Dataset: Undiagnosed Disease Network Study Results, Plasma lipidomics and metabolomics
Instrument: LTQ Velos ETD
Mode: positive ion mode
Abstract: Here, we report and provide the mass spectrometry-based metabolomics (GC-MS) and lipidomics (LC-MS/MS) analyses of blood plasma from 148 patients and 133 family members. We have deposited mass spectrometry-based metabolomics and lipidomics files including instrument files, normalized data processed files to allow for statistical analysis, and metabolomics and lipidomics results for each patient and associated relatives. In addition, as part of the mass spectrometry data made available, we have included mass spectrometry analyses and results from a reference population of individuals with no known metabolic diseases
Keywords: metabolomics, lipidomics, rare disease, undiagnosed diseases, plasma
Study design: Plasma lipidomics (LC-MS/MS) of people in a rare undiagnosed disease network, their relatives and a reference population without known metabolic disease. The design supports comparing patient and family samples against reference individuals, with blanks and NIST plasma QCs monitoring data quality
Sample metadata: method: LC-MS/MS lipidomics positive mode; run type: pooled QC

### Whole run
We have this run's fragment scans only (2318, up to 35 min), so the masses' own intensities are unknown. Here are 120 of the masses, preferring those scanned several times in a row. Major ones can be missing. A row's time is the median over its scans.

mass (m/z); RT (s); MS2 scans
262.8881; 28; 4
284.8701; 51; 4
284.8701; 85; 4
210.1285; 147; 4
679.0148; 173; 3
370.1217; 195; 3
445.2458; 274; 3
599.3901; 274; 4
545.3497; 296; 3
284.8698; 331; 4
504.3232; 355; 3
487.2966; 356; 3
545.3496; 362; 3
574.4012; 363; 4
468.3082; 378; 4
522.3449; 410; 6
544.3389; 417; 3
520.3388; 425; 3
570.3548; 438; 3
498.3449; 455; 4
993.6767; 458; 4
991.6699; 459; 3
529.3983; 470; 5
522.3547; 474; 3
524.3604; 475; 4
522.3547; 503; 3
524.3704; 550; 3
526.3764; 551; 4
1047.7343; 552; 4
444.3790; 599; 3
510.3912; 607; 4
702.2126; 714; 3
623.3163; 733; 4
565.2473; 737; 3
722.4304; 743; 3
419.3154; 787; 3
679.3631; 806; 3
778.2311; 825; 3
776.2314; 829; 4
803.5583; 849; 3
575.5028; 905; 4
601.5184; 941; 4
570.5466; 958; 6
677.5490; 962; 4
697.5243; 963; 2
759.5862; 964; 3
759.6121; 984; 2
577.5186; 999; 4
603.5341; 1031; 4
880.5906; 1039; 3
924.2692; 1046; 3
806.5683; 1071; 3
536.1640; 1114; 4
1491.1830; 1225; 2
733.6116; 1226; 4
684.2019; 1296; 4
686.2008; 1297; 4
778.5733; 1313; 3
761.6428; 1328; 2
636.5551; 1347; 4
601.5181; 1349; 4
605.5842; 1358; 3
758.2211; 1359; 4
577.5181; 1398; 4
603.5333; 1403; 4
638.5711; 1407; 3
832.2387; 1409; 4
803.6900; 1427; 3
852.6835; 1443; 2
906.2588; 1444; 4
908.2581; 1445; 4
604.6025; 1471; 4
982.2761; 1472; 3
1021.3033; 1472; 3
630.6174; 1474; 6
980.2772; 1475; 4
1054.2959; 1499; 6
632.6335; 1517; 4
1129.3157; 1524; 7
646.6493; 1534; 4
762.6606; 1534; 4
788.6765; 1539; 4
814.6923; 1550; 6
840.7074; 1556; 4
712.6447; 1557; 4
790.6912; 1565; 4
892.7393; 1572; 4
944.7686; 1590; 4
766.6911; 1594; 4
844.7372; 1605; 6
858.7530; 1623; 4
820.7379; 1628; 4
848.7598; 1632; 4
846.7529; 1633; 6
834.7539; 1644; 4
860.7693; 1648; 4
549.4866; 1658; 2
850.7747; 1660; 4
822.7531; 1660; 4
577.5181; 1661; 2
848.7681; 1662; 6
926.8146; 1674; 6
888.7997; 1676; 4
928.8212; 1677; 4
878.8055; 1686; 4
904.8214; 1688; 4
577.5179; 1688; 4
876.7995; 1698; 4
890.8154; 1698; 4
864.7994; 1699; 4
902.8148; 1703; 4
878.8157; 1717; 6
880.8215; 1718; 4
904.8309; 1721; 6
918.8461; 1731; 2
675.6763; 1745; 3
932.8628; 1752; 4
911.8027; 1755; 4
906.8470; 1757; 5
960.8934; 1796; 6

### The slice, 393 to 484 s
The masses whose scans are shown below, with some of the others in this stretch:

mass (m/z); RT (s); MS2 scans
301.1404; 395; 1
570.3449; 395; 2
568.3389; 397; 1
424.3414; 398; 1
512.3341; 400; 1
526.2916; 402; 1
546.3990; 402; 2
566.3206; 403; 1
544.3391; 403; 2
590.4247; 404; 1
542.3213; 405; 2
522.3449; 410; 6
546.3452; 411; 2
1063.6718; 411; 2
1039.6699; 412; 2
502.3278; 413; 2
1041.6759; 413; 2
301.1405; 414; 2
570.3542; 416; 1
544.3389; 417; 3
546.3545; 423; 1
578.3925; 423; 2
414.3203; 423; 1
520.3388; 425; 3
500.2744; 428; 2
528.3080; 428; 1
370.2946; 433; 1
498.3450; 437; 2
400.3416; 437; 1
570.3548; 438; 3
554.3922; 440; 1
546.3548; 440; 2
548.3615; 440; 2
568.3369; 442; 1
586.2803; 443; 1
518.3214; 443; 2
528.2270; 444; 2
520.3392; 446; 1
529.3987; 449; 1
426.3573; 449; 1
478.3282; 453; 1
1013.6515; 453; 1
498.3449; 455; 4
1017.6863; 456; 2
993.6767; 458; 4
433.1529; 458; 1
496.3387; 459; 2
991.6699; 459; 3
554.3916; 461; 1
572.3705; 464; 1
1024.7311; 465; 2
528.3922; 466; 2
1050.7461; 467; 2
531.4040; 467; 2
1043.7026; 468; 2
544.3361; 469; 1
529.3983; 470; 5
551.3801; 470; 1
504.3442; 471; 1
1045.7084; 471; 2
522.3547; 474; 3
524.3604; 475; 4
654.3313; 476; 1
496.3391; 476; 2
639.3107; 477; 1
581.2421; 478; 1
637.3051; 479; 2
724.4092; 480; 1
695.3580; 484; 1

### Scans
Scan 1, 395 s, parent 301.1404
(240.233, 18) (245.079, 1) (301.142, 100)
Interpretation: The ion is C16H22NaO4+. Another ion of the same compound would help confirm this.

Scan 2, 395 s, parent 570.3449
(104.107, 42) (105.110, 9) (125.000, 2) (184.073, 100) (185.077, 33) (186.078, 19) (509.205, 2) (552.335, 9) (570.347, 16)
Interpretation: Likely the lipid LPC 22:6 (C30H50NO7P, [M+H]+). The selected precursor is its M+2 isotope peak.

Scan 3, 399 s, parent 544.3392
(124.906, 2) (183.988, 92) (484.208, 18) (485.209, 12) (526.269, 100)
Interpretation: Tentative composition C28H51NO7P+. This scan alone may not settle the call. Some main peaks are unassigned, so the spectrum may be mixed.

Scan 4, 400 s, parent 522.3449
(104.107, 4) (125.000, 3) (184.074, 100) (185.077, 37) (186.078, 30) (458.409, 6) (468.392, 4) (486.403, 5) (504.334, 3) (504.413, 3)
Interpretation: Tentative composition C26H51NO7P+. The selected precursor is its M+2 isotope peak.

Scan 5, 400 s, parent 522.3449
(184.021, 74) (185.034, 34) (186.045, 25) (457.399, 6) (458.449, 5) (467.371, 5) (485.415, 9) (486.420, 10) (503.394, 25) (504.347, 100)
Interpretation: Tentative composition C26H51NO7P+. The selected precursor is its M+2 isotope peak.

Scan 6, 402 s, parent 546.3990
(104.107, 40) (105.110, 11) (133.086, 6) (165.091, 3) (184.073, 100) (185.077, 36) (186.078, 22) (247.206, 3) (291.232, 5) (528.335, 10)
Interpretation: Small ions: 133.086 C6H13O3+, 104.107 C5H14NO+. Formula: undetermined. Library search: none.

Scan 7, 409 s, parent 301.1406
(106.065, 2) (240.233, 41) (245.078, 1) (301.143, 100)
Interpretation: Tentative composition C16H22NaO4+.

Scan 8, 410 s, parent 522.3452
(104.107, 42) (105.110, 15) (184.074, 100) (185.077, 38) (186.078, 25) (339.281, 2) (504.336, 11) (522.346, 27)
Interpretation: Likely the lipid LPC 18:2 (C26H50NO7P, [M+H]+). The selected precursor is its M+2 isotope peak.

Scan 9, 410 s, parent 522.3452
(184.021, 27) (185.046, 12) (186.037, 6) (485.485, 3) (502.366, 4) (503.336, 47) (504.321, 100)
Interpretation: Likely the lipid LPC 18:2 (C26H50NO7P, [M+H]+). The selected precursor is its M+2 isotope peak.

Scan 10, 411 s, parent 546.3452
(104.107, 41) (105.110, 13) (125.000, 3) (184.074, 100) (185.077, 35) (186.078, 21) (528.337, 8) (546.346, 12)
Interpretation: Tentative composition C28H51NO7P+. The selected precursor is its M+2 isotope peak.

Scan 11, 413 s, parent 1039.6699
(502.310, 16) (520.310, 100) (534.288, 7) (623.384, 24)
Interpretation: Tentative composition C52H101N2O14P2+. This scan alone may not settle the call. Some main peaks are unassigned, so the spectrum may be mixed.

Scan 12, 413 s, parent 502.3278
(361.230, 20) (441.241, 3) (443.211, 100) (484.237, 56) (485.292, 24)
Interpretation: Tentative composition C26H49NO6P+. This scan alone may not settle the call. Some main peaks are unassigned, so the spectrum may be mixed.

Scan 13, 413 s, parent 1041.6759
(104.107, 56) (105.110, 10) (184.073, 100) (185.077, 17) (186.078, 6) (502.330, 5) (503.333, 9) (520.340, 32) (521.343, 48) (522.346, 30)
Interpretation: Tentative composition C52H101N2O14P2+. The selected precursor is its M+2 isotope peak.

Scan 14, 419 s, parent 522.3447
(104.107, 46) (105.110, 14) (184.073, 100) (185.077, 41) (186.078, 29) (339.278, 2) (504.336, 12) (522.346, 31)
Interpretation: Losses from the precursor: H2O to 504.336. Small ions: 104.107 C5H14NO+. Formula: undetermined. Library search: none.

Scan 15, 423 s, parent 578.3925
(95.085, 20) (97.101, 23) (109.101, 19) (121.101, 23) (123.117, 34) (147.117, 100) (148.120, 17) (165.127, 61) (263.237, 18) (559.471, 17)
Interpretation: Small ions: 165.127 C11H17O+, 147.117 C11H15+, 123.117 C9H15+, 121.101 C9H13+, 109.101 C8H13+, 97.101 C7H13+, 95.085 C7H11+. Formula: undetermined. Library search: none.

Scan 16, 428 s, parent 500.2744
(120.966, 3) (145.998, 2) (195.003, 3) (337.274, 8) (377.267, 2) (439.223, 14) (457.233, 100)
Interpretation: Tentatively the lipid LPE 18:2 (C23H44NO7P, [M+Na]+).
Fragment ions:
- 457.233 = C21H39NaO7P+ (loss of C2H5N)
- 439.223 = C21H37NaO6P+ (loss of C2H7NO)
- 337.274 = C21H37O3+

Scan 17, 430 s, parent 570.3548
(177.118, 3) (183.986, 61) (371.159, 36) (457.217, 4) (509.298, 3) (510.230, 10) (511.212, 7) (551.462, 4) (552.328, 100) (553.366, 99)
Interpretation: Tentative composition C30H53NO7P+. This scan alone may not settle the call. Some main peaks are unassigned, so the spectrum may be mixed.

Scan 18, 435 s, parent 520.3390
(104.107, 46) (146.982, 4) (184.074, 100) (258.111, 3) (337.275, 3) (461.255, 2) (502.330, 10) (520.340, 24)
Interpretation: Likely formula C26H50NO7P ([M+H]+, ion C26H51NO7P+). Class: Glycerophospholipids.
Fragment ions:
- 520.340 = C26H51NO7P+ (precursor)
- 502.330 = C26H49NO6P+ (loss of H2O)
- 184.074 = C5H15NO4P+
- 104.107 = C5H14NO+

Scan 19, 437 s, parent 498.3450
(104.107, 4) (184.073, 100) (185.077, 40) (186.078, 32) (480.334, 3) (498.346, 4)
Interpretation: Tentative composition C24H51NO7P+. The selected precursor is its M+2 isotope peak.

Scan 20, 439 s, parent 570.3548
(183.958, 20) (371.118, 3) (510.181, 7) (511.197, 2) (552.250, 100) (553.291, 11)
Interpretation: The ion is C30H53NO7P+. This scan alone may not settle the call. Some main peaks are unassigned, so the spectrum may be mixed.

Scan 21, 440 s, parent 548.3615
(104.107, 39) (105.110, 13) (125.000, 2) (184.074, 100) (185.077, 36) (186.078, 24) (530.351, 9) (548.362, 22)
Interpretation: Tentatively the lipid LPC 20:3 (C28H52NO7P, [M+H]+). The selected precursor is its M+2 isotope peak.

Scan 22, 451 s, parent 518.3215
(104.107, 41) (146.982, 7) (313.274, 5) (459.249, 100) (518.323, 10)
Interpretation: Likely the lipid LPC 16:0 (C24H50NO7P, [M+Na]+).
Fragment ions:
- 518.323 = C24H50NNaO7P+ (precursor)
- 459.249 = C21H41NaO7P+ (loss of C3H9N)
- 313.274 = C19H37O3+
- 146.982 = C2H5NaO4P+
- 104.107 = C5H14NO+

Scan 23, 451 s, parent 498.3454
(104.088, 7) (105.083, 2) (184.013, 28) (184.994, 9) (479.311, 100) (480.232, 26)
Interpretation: The ion is C24H51NO7P+. The selected precursor is its M+2 isotope peak.

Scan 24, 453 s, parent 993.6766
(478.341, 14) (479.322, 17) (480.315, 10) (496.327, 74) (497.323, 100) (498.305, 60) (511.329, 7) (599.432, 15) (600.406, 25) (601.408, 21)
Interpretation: Tentative composition C48H101N2O14P2+. The selected precursor is its M+2 isotope peak.

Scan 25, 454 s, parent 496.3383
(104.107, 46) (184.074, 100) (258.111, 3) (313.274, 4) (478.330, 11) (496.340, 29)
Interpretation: LPC 16:0, C24H50NO7P, [M+H]+; lysophosphatidylcholine by its class-specific fragments. Branching and the place of the chain on the backbone are not determined.
Fragment ions:
- 496.340 = C24H51NO7P+ (precursor)
- 478.330 = C24H49NO6P+ (loss of H2O)
- 184.074 = C5H15NO4P+
- 104.107 = C5H14NO+

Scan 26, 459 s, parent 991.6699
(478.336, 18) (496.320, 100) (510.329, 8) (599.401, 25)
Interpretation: Comes out with scan 25, and the two masses fit one molecule, C24H50NO7P, as [M+H]+ there and [2M+H]+ here. So this ion is probably C48H101N2O14P2+.

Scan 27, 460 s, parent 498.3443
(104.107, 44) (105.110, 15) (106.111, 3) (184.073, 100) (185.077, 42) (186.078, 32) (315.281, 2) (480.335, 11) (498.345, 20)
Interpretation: Tentative composition C24H51NO7P+. The selected precursor is its M+2 isotope peak.

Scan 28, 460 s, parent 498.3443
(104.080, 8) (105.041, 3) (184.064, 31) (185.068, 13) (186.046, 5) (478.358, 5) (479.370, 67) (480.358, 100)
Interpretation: Tentative composition C27H48NO7+. This scan alone may not settle the call. Some main peaks are unassigned, so the spectrum may be mixed.

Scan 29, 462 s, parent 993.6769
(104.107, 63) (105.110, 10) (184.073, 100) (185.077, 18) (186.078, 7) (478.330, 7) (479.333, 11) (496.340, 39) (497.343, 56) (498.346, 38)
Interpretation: The ion is C48H101N2O14P2+. The selected precursor is its M+2 isotope peak.

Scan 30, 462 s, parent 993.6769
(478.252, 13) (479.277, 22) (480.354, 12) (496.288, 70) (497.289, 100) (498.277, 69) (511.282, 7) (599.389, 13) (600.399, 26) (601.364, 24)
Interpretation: Tentative composition C48H101N2O14P2+. The selected precursor is its M+2 isotope peak.

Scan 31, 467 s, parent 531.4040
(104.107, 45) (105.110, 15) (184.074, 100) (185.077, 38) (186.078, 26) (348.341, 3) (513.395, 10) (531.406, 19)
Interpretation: Losses from the precursor: H2O to 513.395. Small ions: 104.107 C5H14NO+. Formula: undetermined. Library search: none.

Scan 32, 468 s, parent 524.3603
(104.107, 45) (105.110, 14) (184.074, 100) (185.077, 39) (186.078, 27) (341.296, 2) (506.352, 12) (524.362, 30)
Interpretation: Tentative composition C26H53NO7P+. Class: Glycerophospholipids. The selected precursor is its M+2 isotope peak.

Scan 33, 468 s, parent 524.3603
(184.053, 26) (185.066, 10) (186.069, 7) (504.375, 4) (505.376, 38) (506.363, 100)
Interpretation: Tentative composition C26H53NO7P+. The selected precursor is its M+2 isotope peak.

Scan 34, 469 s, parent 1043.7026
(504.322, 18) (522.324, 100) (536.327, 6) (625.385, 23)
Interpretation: The ion is C52H105N2O14P2+. This scan alone may not settle the call. Some main peaks are unassigned, so the spectrum may be mixed.

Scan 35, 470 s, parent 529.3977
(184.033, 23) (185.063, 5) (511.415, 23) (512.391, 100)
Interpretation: Tentative composition C32H53N2O4+. This scan alone may not settle the call. Some main peaks are unassigned, so the spectrum may be mixed.

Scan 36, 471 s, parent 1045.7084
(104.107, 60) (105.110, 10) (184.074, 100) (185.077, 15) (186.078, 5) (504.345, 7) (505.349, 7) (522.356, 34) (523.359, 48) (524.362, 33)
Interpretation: The ion is C52H105N2O14P2+. The selected precursor is its M+2 isotope peak.

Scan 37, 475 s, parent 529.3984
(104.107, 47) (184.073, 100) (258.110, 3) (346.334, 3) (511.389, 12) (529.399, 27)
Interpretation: Losses from the precursor: H2O to 511.389. Small ions: 104.107 C5H14NO+. Formula candidates: C25H58N2O7P+ 0.26. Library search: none.

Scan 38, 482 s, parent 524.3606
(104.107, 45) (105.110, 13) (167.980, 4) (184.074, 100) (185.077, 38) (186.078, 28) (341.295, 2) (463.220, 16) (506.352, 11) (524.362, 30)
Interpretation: The ion is C26H53NO7P+. Class: Glycerophospholipids. The selected precursor is its M+2 isotope peak.

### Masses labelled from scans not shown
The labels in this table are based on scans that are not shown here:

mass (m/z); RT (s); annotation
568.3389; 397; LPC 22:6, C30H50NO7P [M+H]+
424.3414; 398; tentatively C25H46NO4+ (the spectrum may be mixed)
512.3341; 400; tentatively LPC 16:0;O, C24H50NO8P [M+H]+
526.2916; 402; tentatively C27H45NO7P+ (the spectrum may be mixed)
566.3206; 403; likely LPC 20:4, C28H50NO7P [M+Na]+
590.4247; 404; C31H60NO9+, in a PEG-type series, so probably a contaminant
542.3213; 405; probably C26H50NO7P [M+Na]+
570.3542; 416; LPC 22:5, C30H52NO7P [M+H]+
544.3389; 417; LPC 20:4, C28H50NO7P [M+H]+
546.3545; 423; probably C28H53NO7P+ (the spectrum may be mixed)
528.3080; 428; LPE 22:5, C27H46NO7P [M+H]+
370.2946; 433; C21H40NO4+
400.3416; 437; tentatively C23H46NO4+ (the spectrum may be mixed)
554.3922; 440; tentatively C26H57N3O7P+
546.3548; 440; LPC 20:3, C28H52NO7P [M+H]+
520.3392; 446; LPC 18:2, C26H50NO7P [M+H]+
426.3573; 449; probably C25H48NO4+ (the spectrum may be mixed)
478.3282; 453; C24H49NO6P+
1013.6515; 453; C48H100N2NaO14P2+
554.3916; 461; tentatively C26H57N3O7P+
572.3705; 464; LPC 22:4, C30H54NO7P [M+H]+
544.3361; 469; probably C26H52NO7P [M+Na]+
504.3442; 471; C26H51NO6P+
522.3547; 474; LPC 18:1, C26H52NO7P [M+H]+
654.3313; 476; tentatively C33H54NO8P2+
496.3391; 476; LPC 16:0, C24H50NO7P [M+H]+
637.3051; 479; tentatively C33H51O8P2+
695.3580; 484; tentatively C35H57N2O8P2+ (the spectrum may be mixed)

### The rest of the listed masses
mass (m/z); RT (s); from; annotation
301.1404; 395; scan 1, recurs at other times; probably C16H22NaO4+ (perhaps background, or a peak's tail)
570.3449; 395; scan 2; perhaps an isotope peak of C30H51NO7P+
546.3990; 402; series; likely a PEG-type polymer or detergent, one of a series 44.026 Da apart in neutral mass
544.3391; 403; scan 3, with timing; probably [M+H]+ of the molecule that gives 566.3206 (likely LPC 20:4)
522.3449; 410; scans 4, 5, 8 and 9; perhaps an isotope peak of C26H51NO7P+
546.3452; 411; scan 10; perhaps an isotope peak of C28H51NO7P+
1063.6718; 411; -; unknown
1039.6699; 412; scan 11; tentatively C52H101N2O14P2+ (the spectrum may be mixed)
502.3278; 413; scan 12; tentatively C26H49NO6P+ (the spectrum may be mixed)
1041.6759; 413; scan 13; perhaps an isotope peak of C52H101N2O14P2+
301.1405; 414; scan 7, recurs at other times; tentatively C16H22NaO4+ (perhaps background, or a peak's tail)
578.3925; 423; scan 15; unknown
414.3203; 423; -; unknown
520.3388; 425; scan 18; probably C26H50NO7P [M+H]+
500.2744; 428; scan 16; tentatively LPE 18:2, C23H44NO7P [M+Na]+
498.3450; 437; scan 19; perhaps an isotope peak of C24H51NO7P+
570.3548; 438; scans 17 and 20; tentatively C30H53NO7P+ (the spectrum may be mixed)
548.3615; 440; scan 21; perhaps an isotope peak of C28H53NO7P+
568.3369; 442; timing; probably [M+Na]+ of the molecule that gives 546.3548 (LPC 20:3)
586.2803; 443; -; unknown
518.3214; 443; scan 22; likely LPC 16:0, C24H50NO7P [M+Na]+
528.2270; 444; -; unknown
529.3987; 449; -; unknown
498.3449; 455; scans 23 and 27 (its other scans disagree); perhaps an isotope peak of C24H51NO7P+
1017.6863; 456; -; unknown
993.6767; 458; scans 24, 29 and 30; perhaps an isotope peak of C48H101N2O14P2+
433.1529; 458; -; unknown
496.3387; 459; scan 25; LPC 16:0, C24H50NO7P [M+H]+
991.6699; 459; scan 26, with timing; probably [2M+H]+ of the molecule that gives 496.3387 (LPC 16:0)
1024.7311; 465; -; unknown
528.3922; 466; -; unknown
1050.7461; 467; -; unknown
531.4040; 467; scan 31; unknown
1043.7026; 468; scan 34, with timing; probably [2M+H]+ of the molecule that gives 544.3361 (C26H52NO7P)
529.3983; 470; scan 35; tentatively C32H53N2O4+ (the spectrum may be mixed)
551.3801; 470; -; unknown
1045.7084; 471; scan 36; perhaps an isotope peak of C52H105N2O14P2+
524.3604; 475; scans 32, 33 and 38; perhaps an isotope peak of C26H53NO7P+
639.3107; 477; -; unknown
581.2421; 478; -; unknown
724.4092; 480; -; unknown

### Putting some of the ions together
- At 403 s, 2 masses probably come from one molecule, likely LPC 20:4 (C28H50NO7P): 566.3206 [M+Na]+ and 544.3391 [M+H]+.
- At 440 s, 2 masses probably come from one molecule, LPC 20:3 (C28H52NO7P): 546.3548 [M+H]+ and 568.3369 [M+Na]+.
- At 459 s, 2 masses probably come from one molecule, LPC 16:0 (C24H50NO7P): 496.3387 [M+H]+ and 991.6699 [2M+H]+.
- At 469 s, 2 masses probably come from one molecule, C26H52NO7P: 544.3361 [M+Na]+ and 1043.7026 [2M+H]+.